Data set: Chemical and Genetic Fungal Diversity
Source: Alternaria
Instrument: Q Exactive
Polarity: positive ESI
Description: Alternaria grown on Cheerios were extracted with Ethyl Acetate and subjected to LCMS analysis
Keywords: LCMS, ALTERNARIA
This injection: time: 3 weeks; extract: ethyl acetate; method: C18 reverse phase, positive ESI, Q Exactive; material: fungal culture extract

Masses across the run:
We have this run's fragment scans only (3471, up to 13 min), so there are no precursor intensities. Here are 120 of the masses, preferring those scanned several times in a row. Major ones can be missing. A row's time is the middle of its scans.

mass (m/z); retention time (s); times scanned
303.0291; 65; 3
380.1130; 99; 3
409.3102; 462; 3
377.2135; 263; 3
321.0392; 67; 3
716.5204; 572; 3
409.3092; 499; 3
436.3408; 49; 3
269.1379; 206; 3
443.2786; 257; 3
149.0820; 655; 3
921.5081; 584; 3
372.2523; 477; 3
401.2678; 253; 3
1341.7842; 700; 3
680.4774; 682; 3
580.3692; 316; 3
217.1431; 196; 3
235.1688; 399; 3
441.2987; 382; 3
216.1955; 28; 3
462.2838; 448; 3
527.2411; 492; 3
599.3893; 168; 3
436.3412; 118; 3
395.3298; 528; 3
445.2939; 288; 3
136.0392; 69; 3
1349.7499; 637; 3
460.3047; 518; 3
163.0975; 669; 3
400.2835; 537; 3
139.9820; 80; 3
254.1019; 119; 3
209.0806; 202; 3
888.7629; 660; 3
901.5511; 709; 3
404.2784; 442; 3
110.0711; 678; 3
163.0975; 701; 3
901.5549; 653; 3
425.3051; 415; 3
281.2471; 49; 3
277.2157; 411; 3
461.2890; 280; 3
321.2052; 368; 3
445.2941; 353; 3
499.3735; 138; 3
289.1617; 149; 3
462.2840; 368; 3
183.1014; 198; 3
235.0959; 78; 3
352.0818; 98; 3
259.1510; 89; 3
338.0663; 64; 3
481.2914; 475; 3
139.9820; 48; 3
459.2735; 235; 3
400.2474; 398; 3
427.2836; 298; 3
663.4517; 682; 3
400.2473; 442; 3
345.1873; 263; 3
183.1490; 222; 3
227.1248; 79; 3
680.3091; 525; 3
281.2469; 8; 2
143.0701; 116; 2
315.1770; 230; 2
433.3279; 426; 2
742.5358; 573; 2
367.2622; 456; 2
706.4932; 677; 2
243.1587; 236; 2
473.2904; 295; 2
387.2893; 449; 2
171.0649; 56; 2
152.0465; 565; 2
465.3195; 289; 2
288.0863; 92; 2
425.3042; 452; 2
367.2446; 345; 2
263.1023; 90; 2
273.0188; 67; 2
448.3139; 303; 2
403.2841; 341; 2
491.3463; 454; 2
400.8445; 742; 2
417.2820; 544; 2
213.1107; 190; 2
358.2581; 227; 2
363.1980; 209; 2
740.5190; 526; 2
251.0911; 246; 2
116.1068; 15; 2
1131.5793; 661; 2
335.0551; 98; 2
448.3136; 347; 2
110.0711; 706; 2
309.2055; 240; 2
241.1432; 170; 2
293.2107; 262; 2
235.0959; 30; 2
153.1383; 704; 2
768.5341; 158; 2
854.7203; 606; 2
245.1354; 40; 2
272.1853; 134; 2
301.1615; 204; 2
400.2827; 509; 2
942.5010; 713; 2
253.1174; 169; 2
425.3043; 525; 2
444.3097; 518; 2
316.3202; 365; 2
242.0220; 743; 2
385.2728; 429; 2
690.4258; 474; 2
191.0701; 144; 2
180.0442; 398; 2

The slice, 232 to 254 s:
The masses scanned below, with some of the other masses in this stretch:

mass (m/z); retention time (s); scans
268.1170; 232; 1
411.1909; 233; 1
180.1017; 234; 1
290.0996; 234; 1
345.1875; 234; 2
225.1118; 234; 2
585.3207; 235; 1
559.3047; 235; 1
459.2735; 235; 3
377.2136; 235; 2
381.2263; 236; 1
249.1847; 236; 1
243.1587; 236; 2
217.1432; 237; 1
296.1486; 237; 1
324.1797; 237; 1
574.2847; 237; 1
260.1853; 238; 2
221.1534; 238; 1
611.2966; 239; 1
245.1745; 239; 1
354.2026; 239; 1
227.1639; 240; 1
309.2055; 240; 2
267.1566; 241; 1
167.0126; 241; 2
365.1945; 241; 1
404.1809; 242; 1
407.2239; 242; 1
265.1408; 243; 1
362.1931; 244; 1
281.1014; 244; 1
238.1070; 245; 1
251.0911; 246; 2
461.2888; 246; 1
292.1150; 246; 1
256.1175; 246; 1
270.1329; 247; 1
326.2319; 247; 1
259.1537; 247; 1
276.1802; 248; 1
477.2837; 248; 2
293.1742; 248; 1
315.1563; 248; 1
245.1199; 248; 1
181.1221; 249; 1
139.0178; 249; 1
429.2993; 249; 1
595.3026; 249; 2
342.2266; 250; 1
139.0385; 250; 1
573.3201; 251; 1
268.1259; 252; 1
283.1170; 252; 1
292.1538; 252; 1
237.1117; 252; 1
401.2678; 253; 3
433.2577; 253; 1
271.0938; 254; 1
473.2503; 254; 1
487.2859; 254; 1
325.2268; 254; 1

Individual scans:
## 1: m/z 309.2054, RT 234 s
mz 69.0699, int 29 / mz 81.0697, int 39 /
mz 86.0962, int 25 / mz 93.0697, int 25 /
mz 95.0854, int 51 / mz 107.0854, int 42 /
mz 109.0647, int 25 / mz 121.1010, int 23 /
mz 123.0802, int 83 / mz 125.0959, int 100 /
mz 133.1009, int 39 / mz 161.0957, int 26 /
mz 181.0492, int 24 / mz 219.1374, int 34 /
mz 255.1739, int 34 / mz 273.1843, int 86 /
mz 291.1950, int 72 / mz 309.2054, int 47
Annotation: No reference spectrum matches. No confident formula. Neutral losses: H2O to 291.1950, 2 H2O to 273.1843, 3 H2O to 255.1739. Fragments with one fitting formula: 133.1009 C10H13+, 125.0959 C8H13O+, 123.0802 C8H11O+, 121.1010 C9H13+, 109.0647 C7H9O+, 107.0854 C8H11+, 95.0854 C7H11+, 93.0697 C7H9+, 86.0962 C5H12N+, 81.0697 C6H9+, 69.0699 C5H9+.

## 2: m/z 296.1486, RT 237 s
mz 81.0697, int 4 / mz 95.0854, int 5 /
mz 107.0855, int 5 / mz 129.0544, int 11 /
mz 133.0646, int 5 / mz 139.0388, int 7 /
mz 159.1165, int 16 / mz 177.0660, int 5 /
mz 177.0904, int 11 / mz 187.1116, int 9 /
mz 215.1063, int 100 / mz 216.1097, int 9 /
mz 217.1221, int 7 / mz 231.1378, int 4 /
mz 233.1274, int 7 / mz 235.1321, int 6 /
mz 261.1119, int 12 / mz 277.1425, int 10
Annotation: C15H22NO5+; most likely C15H18O5 as [M+NH4]+. No structure assigned.
Fragment ions: m/z 81.0697 C6H9+; m/z 95.0854 C7H11+; m/z 107.0855 C8H11+; m/z 129.0544 C6H9O3+; m/z 133.0646 C9H9O+; m/z 139.0388 C7H7O3+; m/z 159.1165 C12H15+; m/z 177.0904 C11H13O2+; m/z 187.1116 C13H15O+; m/z 215.1063 C14H15O2+; m/z 217.1221 C14H17O2+ (CH5NO3 lost); m/z 235.1321 C14H19O3+ (CH3NO2 lost); m/z 261.1119 C15H17O4+ (H2O + NH3 lost)

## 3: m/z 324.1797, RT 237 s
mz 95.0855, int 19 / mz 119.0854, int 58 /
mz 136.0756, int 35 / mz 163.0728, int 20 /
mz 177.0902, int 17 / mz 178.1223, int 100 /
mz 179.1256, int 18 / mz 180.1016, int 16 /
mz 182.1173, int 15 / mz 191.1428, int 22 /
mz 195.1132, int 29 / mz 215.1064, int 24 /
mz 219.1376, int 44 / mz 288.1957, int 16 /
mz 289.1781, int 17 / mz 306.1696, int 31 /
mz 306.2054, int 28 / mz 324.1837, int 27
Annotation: Best ion formula, uncertain: C17H26NO5+. This ion alone may not settle the call.
Fragment ions: m/z 95.0855 C7H11+; m/z 119.0854 C9H11+; m/z 136.0756 C8H10NO+; m/z 177.0902 C11H13O2+; m/z 178.1223 C11H16NO+; m/z 180.1016 C10H14NO2+; m/z 182.1173 C10H16NO2+; m/z 191.1428 C13H19O+; m/z 215.1064 C14H15O2+; m/z 219.1376 C14H19O2+; m/z 306.1696 C17H24NO4+ (H2O lost); m/z 324.1837 C17H26NO5+ precursor

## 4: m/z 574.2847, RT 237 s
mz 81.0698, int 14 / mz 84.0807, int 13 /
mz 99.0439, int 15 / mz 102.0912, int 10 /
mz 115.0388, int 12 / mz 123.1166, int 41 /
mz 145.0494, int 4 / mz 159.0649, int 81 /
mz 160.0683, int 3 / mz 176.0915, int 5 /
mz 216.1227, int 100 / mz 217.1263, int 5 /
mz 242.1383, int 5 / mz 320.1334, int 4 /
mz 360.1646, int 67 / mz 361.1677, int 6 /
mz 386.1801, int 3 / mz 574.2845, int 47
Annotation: Best ion formula, uncertain: C27H44NO12+.
Fragment ions: m/z 81.0698 C6H9+; m/z 84.0807 C5H10N+; m/z 99.0439 C5H7O2+; m/z 102.0912 C5H12NO+; m/z 115.0388 C5H7O3+; m/z 123.1166 C9H15+; m/z 145.0494 C6H9O4+; m/z 159.0649 C7H11O4+; m/z 176.0915 C7H14NO4+; m/z 216.1227 C10H18NO4+; m/z 242.1383 C12H20NO4+; m/z 320.1334 C13H22NO8+; m/z 360.1646 C16H26NO8+; m/z 574.2845 C27H44NO12+ precursor

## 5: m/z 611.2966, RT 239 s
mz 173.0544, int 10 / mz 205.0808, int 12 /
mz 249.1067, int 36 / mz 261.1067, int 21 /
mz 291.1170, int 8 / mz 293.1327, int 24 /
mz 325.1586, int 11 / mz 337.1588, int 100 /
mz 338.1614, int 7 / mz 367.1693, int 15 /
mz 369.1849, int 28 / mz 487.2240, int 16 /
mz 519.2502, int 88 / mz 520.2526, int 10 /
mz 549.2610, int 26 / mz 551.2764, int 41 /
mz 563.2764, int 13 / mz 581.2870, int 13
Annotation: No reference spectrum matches. No confident formula. Neutral losses: CH2O to 581.2870, C2H4O2 to 551.2764.

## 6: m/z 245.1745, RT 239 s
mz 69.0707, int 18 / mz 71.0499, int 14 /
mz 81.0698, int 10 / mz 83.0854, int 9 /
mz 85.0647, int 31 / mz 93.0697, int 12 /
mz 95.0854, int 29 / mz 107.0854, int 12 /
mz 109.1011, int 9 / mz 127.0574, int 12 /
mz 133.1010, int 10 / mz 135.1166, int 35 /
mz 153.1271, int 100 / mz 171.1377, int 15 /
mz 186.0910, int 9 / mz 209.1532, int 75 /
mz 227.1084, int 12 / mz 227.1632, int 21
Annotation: C13H25O4+; most likely C13H24O4 as [M+H]+. No structure assigned.
Fragment ions: m/z 69.0707 C5H9+; m/z 71.0499 C4H7O+; m/z 81.0698 C6H9+; m/z 83.0854 C6H11+; m/z 85.0647 C5H9O+; m/z 93.0697 C7H9+; m/z 95.0854 C7H11+; m/z 107.0854 C8H11+; m/z 109.1011 C8H13+; m/z 133.1010 C10H13+; m/z 135.1166 C10H15+; m/z 153.1271 C10H17O+ (C3H8O3 lost); m/z 171.1377 C10H19O2+ (C3H6O2 lost); m/z 209.1532 C13H21O2+ (2 H2O lost); m/z 227.1632 C13H23O3+ (H2O lost)

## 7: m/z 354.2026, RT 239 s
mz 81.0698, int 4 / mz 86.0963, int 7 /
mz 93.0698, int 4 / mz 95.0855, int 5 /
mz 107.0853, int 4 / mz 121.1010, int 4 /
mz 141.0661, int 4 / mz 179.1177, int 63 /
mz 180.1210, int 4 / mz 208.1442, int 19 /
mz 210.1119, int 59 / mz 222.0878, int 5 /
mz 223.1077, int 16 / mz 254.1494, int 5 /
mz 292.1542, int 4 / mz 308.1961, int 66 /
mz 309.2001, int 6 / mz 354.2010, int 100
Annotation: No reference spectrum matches. Ranked ion formulas (unconfirmed): C17H28N3O5+, score 0.39. Neutral losses: C6H10O4 to 208.1442. Fragments with one fitting formula: 141.0661 C6H9N2O2+, 121.1010 C9H13+, 107.0853 C8H11+, 95.0855 C7H11+, 93.0698 C7H9+, 86.0963 C5H12N+, 81.0698 C6H9+.

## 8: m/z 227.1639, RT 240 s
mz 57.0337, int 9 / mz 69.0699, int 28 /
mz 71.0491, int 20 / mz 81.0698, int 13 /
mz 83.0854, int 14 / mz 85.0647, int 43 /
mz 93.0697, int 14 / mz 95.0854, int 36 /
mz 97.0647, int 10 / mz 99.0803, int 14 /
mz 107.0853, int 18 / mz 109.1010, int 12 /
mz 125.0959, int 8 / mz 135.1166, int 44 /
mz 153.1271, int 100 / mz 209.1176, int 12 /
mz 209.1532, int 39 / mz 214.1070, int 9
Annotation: Appears at about the same time as scan 6, and together they fit one molecule, C13H24O4, as [M+H]+ there and [M+H-H2O]+ here. So this ion is probably C13H23O3+.
Fragment ions: m/z 57.0337 C3H5O+; m/z 69.0699 C5H9+; m/z 71.0491 C4H7O+; m/z 81.0698 C6H9+; m/z 83.0854 C6H11+; m/z 85.0647 C5H9O+; m/z 93.0697 C7H9+; m/z 95.0854 C7H11+; m/z 97.0647 C6H9O+; m/z 99.0803 C6H11O+; m/z 107.0853 C8H11+; m/z 109.1010 C8H13+; m/z 125.0959 C8H13O+; m/z 135.1166 C10H15+ (C3H8O3 lost); m/z 153.1271 C10H17O+ (C3H6O2 lost); m/z 209.1532 C13H21O2+ (H2O lost)

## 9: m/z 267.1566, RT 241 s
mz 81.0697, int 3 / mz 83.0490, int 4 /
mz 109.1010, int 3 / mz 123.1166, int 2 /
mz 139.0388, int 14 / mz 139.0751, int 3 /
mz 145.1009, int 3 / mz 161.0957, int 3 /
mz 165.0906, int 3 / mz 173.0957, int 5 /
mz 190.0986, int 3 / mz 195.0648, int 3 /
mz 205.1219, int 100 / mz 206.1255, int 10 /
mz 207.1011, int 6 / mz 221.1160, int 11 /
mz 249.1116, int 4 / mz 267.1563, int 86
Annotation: Comes out with scan 6, and the two masses fit one molecule, C13H24O4, as [M+H]+ there and [M+Na]+ here. The ion is then C13H24NaO4+.

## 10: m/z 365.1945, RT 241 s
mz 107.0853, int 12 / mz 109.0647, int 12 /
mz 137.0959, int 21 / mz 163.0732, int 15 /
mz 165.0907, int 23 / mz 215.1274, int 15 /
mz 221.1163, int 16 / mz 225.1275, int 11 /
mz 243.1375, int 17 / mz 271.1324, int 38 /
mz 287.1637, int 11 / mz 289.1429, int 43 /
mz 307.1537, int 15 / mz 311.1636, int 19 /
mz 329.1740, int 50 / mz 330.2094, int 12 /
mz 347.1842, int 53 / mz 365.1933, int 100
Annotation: Best ion formula, uncertain: C20H29O6+.
Fragment ions: m/z 107.0853 C8H11+; m/z 109.0647 C7H9O+; m/z 137.0959 C9H13O+; m/z 165.0907 C10H13O2+; m/z 215.1274 C11H19O4+; m/z 221.1163 C13H17O3+; m/z 243.1375 C16H19O2+; m/z 271.1324 C17H19O3+; m/z 287.1637 C18H23O3+ (C2H6O3 lost); m/z 289.1429 C17H21O4+ (C3H8O2 lost); m/z 307.1537 C17H23O5+ (C3H6O lost); m/z 311.1636 C20H23O3+ (3 H2O lost); m/z 329.1740 C20H25O4+ (2 H2O lost); m/z 347.1842 C20H27O5+ (H2O lost); m/z 365.1933 C20H29O6+ precursor

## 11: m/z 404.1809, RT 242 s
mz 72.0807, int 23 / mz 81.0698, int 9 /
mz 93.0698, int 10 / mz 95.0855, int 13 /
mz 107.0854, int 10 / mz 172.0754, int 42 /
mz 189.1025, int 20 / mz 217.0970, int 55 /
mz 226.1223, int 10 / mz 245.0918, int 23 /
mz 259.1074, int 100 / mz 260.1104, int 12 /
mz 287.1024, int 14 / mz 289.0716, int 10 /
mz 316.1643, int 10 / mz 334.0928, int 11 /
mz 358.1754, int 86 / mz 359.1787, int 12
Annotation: C20H26N3O6+; most likely C20H25N3O6 as [M+H]+. No structure assigned.
Fragment ions: m/z 72.0807 C4H10N+; m/z 81.0698 C6H9+; m/z 93.0698 C7H9+; m/z 95.0855 C7H11+; m/z 107.0854 C8H11+; m/z 172.0754 C11H10NO+; m/z 189.1025 C11H13N2O+; m/z 217.0970 C12H13N2O2+; m/z 226.1223 C15H16NO+; m/z 245.0918 C13H13N2O3+; m/z 259.1074 C14H15N2O3+; m/z 287.1024 C15H15N2O4+; m/z 316.1643 C17H22N3O3+ (C3H4O3 lost); m/z 358.1754 C19H24N3O4+ (CH2O2 lost)

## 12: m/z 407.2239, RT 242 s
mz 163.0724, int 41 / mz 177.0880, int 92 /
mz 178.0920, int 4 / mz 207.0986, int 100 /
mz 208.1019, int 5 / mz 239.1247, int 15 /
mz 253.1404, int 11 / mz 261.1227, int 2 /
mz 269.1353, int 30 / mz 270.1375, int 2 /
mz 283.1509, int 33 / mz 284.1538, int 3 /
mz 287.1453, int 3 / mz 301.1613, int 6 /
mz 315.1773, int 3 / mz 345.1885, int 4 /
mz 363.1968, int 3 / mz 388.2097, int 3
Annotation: C15H31N6O7+; most likely C15H30N6O7 as [M+H]+. No structure assigned.
Fragment ions: m/z 163.0724 C6H7N6+; m/z 177.0880 C7H9N6+; m/z 207.0986 C8H11N6O+; m/z 301.1613 C11H21N6O4+; m/z 345.1885 C13H25N6O5+ (C2H6O2 lost)
Candidates for C15H30N6O7 [M+H]+, with the chance of each: 0.49 COCOCN(COC)c1nc(N(CO)COC)nc(N(COC)COC)n1; 0.51 not listed

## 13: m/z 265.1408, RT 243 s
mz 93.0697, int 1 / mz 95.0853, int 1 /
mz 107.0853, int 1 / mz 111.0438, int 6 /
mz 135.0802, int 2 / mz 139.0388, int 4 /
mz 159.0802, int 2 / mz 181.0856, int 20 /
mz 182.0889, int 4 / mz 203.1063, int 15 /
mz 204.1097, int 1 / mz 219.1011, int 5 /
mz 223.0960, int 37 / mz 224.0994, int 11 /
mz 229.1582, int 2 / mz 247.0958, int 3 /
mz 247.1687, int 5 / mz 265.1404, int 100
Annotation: The ion is C13H22NaO4+. This ion alone may not settle the call.

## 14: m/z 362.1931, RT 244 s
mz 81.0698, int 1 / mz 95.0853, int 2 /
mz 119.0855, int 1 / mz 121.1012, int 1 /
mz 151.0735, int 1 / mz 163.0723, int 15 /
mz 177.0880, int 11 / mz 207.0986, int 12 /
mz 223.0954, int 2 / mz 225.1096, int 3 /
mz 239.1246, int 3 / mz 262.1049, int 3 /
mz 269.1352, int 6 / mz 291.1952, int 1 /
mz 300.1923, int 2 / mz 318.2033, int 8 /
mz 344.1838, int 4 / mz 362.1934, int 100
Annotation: Best ion formula, uncertain: C18H29NNaO5+. This ion alone may not settle the call.
Fragment ions: m/z 81.0698 C6H9+; m/z 95.0853 C7H11+; m/z 119.0855 C9H11+; m/z 121.1012 C9H13+; m/z 151.0735 C7H12NaO2+; m/z 163.0723 C8H12NaO2+; m/z 177.0880 C9H14NaO2+; m/z 207.0986 C10H16NaO3+; m/z 223.0954 C12H15O4+; m/z 225.1096 C10H18NaO4+; m/z 239.1246 C11H20NaO4+; m/z 262.1049 C12H17NNaO4+; m/z 269.1352 C12H22NaO5+ (C6H7N lost); m/z 291.1952 C18H27O3+ (H2NNaO2 lost); m/z 300.1923 C17H27NNaO2+ (CH2O3 lost); m/z 318.2033 C17H29NNaO3+ (CO2 lost); m/z 344.1838 C18H27NNaO4+ (H2O lost); m/z 362.1934 C18H29NNaO5+ precursor

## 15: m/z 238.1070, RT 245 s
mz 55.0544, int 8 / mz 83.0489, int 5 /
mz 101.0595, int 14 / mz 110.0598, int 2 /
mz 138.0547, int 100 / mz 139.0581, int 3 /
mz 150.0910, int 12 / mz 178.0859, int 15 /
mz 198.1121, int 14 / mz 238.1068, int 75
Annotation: C12H16NO4+; most likely C12H16NO4 as [M]+. No structure assigned.
Fragment ions: m/z 55.0544 C4H7+; m/z 83.0489 C5H7O+; m/z 101.0595 C5H9O2+; m/z 138.0547 C7H8NO2+; m/z 150.0910 C9H12NO+ (C3H4O3 lost); m/z 178.0859 C10H12NO2+ (C2H4O2 lost); m/z 238.1068 C12H16NO4+ precursor
Candidates for C12H16NO4 [M]+, with the chance of each: 0.12 COC(=O)c1ccc[n+](CCCCC(=O)O)c1 (in silico); 0.88 not listed

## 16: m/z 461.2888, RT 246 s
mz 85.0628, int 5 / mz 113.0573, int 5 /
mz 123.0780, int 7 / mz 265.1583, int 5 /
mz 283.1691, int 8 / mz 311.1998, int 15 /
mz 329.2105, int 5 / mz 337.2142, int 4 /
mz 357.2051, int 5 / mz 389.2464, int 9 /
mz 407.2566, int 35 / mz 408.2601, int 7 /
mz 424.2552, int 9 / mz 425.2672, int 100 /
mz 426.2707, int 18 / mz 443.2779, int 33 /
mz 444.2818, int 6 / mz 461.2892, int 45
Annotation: C27H41O6+; most likely C27H40O6 as [M+H]+. No structure assigned. Likely class: Steroids and steroid derivatives.
Fragment ions: m/z 283.1691 C19H23O2+; m/z 311.1998 C21H27O2+; m/z 329.2105 C21H29O3+; m/z 357.2051 C22H29O4+; m/z 389.2464 C27H33O2+; m/z 407.2566 C27H35O3+ (3 H2O lost); m/z 425.2672 C27H37O4+ (2 H2O lost); m/z 443.2779 C27H39O5+ (H2O lost); m/z 461.2892 C27H41O6+ precursor

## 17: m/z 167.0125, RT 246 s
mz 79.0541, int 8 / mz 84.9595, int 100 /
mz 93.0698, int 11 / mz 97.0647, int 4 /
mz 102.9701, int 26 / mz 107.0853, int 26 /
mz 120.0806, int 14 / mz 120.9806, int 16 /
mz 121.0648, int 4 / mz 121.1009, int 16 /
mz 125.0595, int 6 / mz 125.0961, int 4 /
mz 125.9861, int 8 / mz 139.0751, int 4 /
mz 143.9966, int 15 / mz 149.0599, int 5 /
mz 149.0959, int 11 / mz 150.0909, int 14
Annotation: Probably not a sample metabolite as such: calcium adduct ion, CaC5H7N2O2+. This scan alone may not settle the call.

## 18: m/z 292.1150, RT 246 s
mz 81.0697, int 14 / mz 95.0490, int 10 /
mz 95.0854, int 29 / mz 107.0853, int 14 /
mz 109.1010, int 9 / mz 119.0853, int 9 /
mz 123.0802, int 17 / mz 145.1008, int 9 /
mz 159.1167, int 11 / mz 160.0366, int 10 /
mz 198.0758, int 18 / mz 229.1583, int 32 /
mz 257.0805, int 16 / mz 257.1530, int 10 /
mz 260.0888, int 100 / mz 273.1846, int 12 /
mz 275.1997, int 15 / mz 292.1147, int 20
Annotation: C13H19NNaO5+; most likely C13H19NO5 as [M+Na]+. No structure assigned.
Fragment ions: m/z 81.0697 C6H9+; m/z 95.0490 C6H7O+; m/z 95.0854 C7H11+; m/z 107.0853 C8H11+; m/z 109.1010 C8H13+; m/z 119.0853 C9H11+; m/z 123.0802 C8H11O+; m/z 145.1008 C11H13+; m/z 159.1167 C12H15+; m/z 160.0366 C7H7NNaO2+; m/z 198.0758 C9H12NO4+ (C4H7NaO lost); m/z 260.0888 C12H15NNaO4+ (CH4O lost); m/z 292.1147 C13H19NNaO5+ precursor

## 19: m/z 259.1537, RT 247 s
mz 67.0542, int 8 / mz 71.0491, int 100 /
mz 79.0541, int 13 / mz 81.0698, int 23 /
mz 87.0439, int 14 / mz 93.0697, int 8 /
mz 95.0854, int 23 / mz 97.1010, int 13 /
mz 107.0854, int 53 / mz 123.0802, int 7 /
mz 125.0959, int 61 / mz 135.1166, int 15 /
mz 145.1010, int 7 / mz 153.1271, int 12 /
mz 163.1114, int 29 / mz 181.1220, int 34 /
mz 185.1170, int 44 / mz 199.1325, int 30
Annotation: C13H23O5+; most likely C13H22O5 as [M+H]+. No structure assigned.
Fragment ions: m/z 67.0542 C5H7+; m/z 71.0491 C4H7O+; m/z 79.0541 C6H7+; m/z 81.0698 C6H9+; m/z 87.0439 C4H7O2+; m/z 93.0697 C7H9+; m/z 95.0854 C7H11+; m/z 97.1010 C7H13+; m/z 107.0854 C8H11+; m/z 123.0802 C8H11O+; m/z 125.0959 C8H13O+; m/z 135.1166 C10H15+; m/z 145.1010 C11H13+; m/z 153.1271 C10H17O+; m/z 163.1114 C11H15O+; m/z 181.1220 C11H17O2+ (C2H6O3 lost); m/z 185.1170 C10H17O3+ (C3H6O2 lost); m/z 199.1325 C11H19O3+ (C2H4O2 lost)

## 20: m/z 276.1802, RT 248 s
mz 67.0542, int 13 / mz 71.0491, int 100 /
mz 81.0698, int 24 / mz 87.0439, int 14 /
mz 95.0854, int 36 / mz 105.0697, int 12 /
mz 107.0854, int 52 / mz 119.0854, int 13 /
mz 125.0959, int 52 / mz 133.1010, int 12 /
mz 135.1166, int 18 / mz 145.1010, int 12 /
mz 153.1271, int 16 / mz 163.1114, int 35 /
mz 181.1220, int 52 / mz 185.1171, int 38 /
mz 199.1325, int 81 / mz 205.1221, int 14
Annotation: Appears at about the same time as scan 19, and together they fit one molecule, C13H22O5, as [M+H]+ there and [M+NH4]+ here. So this ion is probably C13H26NO5+.
Fragment ions: m/z 67.0542 C5H7+; m/z 71.0491 C4H7O+; m/z 81.0698 C6H9+; m/z 87.0439 C4H7O2+; m/z 95.0854 C7H11+; m/z 105.0697 C8H9+; m/z 107.0854 C8H11+; m/z 119.0854 C9H11+; m/z 125.0959 C8H13O+; m/z 133.1010 C10H13+; m/z 135.1166 C10H15+; m/z 145.1010 C11H13+; m/z 153.1271 C10H17O+; m/z 163.1114 C11H15O+; m/z 181.1220 C11H17O2+; m/z 185.1171 C10H17O3+ (C3H9NO2 lost); m/z 199.1325 C11H19O3+ (C2H7NO2 lost); m/z 205.1221 C13H17O2+

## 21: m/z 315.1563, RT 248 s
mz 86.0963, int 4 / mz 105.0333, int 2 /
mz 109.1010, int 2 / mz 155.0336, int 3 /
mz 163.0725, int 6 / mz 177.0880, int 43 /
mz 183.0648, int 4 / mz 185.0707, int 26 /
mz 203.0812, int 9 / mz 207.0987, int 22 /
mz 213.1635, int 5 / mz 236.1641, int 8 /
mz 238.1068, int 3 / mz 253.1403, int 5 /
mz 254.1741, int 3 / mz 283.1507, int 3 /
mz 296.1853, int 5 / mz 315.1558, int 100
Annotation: Best ion formula, uncertain: C17H24NaO4+. This ion alone may not settle the call.
Fragment ions: m/z 105.0333 C7H5O+; m/z 109.1010 C8H13+; m/z 155.0336 C7H7O4+; m/z 163.0725 C8H12NaO2+; m/z 177.0880 C9H14NaO2+; m/z 183.0648 C9H11O4+; m/z 207.0987 C10H16NaO3+; m/z 213.1635 C16H21+; m/z 315.1558 C17H24NaO4+ precursor

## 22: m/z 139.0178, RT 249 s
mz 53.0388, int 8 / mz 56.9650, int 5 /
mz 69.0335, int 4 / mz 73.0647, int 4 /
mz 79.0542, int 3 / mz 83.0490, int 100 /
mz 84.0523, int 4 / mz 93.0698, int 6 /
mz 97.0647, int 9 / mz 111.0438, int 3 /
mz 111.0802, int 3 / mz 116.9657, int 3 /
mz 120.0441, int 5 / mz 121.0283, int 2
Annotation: Probably not a sample metabolite as such: calcium adduct ion, CaC4H7N2O+. This scan alone may not settle the call.

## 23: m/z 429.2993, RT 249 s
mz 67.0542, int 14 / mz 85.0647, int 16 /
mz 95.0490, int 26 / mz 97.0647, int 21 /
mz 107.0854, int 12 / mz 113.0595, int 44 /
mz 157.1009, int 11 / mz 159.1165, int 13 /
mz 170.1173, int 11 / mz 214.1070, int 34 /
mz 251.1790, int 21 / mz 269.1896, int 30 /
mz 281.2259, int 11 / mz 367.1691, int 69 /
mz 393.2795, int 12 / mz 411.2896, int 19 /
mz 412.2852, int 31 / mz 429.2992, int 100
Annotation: C27H41O4+; most likely C27H40O4 as [M+H]+. No structure assigned.
Fragment ions: m/z 67.0542 C5H7+; m/z 85.0647 C5H9O+; m/z 95.0490 C6H7O+; m/z 97.0647 C6H9O+; m/z 107.0854 C8H11+; m/z 113.0595 C6H9O2+; m/z 157.1009 C12H13+; m/z 159.1165 C12H15+; m/z 251.1790 C19H23+; m/z 269.1896 C19H25O+; m/z 281.2259 C21H29+; m/z 393.2795 C27H37O2+ (2 H2O lost); m/z 411.2896 C27H39O3+ (H2O lost); m/z 429.2992 C27H41O4+ precursor

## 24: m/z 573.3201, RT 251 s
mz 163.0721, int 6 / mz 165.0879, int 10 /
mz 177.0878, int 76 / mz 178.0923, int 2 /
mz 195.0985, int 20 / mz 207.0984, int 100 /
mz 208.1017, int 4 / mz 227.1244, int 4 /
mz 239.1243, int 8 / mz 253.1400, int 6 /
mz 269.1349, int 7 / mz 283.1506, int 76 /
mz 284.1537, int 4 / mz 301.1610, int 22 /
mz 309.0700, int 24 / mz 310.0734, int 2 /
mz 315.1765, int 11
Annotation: Best ion formula, uncertain: C36H45O6+. This ion alone may not settle the call. Much of the strong signal is not assigned to this ion.

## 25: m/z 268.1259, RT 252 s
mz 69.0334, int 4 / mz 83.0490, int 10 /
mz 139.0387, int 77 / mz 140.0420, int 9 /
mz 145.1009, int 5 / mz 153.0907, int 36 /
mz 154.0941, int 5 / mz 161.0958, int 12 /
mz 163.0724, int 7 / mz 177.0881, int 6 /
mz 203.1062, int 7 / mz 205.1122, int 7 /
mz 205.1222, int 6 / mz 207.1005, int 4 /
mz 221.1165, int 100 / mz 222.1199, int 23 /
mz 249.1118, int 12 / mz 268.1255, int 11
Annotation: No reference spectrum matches. No confident formula. Fragments with one fitting formula: 83.0490 C5H7O+.

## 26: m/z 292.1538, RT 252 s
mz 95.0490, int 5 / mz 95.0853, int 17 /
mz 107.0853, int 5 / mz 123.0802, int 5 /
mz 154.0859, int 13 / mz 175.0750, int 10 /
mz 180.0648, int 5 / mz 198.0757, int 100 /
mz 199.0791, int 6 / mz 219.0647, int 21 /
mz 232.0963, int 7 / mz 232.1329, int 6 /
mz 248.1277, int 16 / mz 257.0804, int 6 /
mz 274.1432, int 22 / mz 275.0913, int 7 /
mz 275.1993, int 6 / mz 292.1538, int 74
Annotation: C16H22NO4+; most likely C16H21NO4 as [M+H]+. No structure assigned.
Fragment ions: m/z 95.0490 C6H7O+; m/z 95.0853 C7H11+; m/z 107.0853 C8H11+; m/z 123.0802 C8H11O+; m/z 154.0859 C8H12NO2+; m/z 175.0750 C11H11O2+; m/z 180.0648 C9H10NO3+; m/z 198.0757 C9H12NO4+ (C7H10 lost); m/z 219.0647 C12H11O4+ (C4H11N lost); m/z 232.0963 C13H14NO3+ (C3H8O lost); m/z 232.1329 C14H18NO2+ (C2H4O2 lost); m/z 248.1277 C14H18NO3+ (C2H4O lost); m/z 274.1432 C16H20NO3+ (H2O lost); m/z 292.1538 C16H22NO4+ precursor

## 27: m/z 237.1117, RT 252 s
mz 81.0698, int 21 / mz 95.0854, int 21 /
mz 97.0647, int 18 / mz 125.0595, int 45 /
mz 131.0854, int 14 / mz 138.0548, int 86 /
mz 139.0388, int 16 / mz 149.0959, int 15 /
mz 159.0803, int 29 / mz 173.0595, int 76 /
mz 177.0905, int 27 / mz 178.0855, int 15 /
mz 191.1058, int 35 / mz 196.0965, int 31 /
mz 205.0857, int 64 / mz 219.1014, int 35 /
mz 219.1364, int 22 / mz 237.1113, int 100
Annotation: The ion is C13H17O4+.
Fragment ions: m/z 81.0698 C6H9+; m/z 95.0854 C7H11+; m/z 97.0647 C6H9O+; m/z 125.0595 C7H9O2+; m/z 131.0854 C10H11+; m/z 139.0388 C7H7O3+ (C6H10O lost); m/z 149.0959 C10H13O+ (C3H4O3 lost); m/z 159.0803 C11H11O+ (C2H6O3 lost); m/z 173.0595 C11H9O2+; m/z 177.0905 C11H13O2+ (C2H4O2 lost); m/z 191.1058 C12H15O2+ (CH2O2 lost); m/z 205.0857 C12H13O3+ (CH4O lost); m/z 219.1014 C13H15O3+ (H2O lost); m/z 237.1113 C13H17O4+ precursor

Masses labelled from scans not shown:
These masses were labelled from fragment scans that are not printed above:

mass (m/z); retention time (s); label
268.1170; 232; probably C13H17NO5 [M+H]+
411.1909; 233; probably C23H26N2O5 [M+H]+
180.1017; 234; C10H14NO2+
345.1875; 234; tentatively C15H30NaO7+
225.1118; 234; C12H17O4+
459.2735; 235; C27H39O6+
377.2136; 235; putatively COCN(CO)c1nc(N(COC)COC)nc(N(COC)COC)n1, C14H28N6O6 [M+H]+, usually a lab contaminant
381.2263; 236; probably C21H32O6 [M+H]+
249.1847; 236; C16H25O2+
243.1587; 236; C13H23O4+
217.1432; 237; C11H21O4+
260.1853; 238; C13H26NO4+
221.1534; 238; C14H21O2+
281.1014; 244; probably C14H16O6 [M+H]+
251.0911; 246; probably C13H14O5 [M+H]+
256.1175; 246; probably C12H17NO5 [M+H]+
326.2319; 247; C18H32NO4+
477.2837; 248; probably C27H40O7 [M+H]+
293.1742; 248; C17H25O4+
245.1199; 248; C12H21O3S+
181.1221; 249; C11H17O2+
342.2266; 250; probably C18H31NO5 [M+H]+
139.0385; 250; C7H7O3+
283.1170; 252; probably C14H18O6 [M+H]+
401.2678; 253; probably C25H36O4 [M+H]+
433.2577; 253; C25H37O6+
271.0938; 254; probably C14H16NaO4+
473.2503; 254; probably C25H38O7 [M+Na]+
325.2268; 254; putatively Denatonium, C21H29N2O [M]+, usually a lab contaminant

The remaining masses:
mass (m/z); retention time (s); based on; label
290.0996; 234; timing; probably [M+Na]+ of the molecule that gives 268.1170 (C13H17NO5)
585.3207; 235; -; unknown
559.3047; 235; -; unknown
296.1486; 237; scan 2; probably C15H18O5 [M+NH4]+
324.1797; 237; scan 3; tentatively C17H26NO5+
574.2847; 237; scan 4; tentatively C27H44NO12+
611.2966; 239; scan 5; unknown
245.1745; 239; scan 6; probably C13H24O4 [M+H]+
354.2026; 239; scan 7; unknown
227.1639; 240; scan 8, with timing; probably [M+H-H2O]+ of the molecule that gives 245.1745 (C13H24O4)
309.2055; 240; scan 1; unknown
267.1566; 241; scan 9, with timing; probably [M+Na]+ of the molecule that gives 245.1745 (C13H24O4)
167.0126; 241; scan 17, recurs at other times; probably a calcium adduct ion (perhaps background, or a peak's tail)
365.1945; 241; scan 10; tentatively C20H29O6+
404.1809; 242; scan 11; probably C20H25N3O6 [M+H]+
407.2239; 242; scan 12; probably C15H30N6O7 [M+H]+
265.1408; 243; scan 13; probably C13H22NaO4+
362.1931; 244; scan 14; tentatively C18H29NNaO5+
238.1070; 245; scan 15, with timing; probably [M+H-H2O]+ of the molecule that gives 256.1175 (C12H17NO5)
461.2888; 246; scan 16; probably C27H40O6 [M+H]+
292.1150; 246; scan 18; probably C13H19NO5 [M+Na]+
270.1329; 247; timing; probably [M+H]+ of the molecule that gives 292.1150 (C13H19NO5)
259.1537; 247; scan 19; probably C13H22O5 [M+H]+
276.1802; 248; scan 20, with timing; probably [M+NH4]+ of the molecule that gives 259.1537 (C13H22O5)
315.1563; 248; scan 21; tentatively C17H24NaO4+
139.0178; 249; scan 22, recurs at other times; probably a calcium adduct ion (perhaps background, or a peak's tail)
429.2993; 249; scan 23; probably C27H40O4 [M+H]+
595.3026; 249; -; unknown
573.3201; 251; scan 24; tentatively C36H45O6+ (the spectrum may be mixed)
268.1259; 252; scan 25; unknown
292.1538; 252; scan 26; probably C16H21NO4 [M+H]+
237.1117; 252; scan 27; C13H17O4+
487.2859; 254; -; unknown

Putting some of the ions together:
- At 232 s, 2 masses probably come from one molecule, C13H17NO5: 268.1170 [M+H]+ and 290.0996 [M+Na]+.
- At 239 s, 3 masses probably come from one molecule, C13H24O4: 245.1745 [M+H]+, 267.1566 [M+Na]+ and 227.1639 [M+H-H2O]+.
- At 246 s, 2 masses probably come from one molecule, C13H19NO5: 292.1150 [M+Na]+ and 270.1329 [M+H]+.
- At 246 s, 2 masses probably come from one molecule, C12H17NO5: 256.1175 [M+H]+ and 238.1070 [M+H-H2O]+.
- At 247 s, 2 masses probably come from one molecule, C13H22O5: 259.1537 [M+H]+ and 276.1802 [M+NH4]+.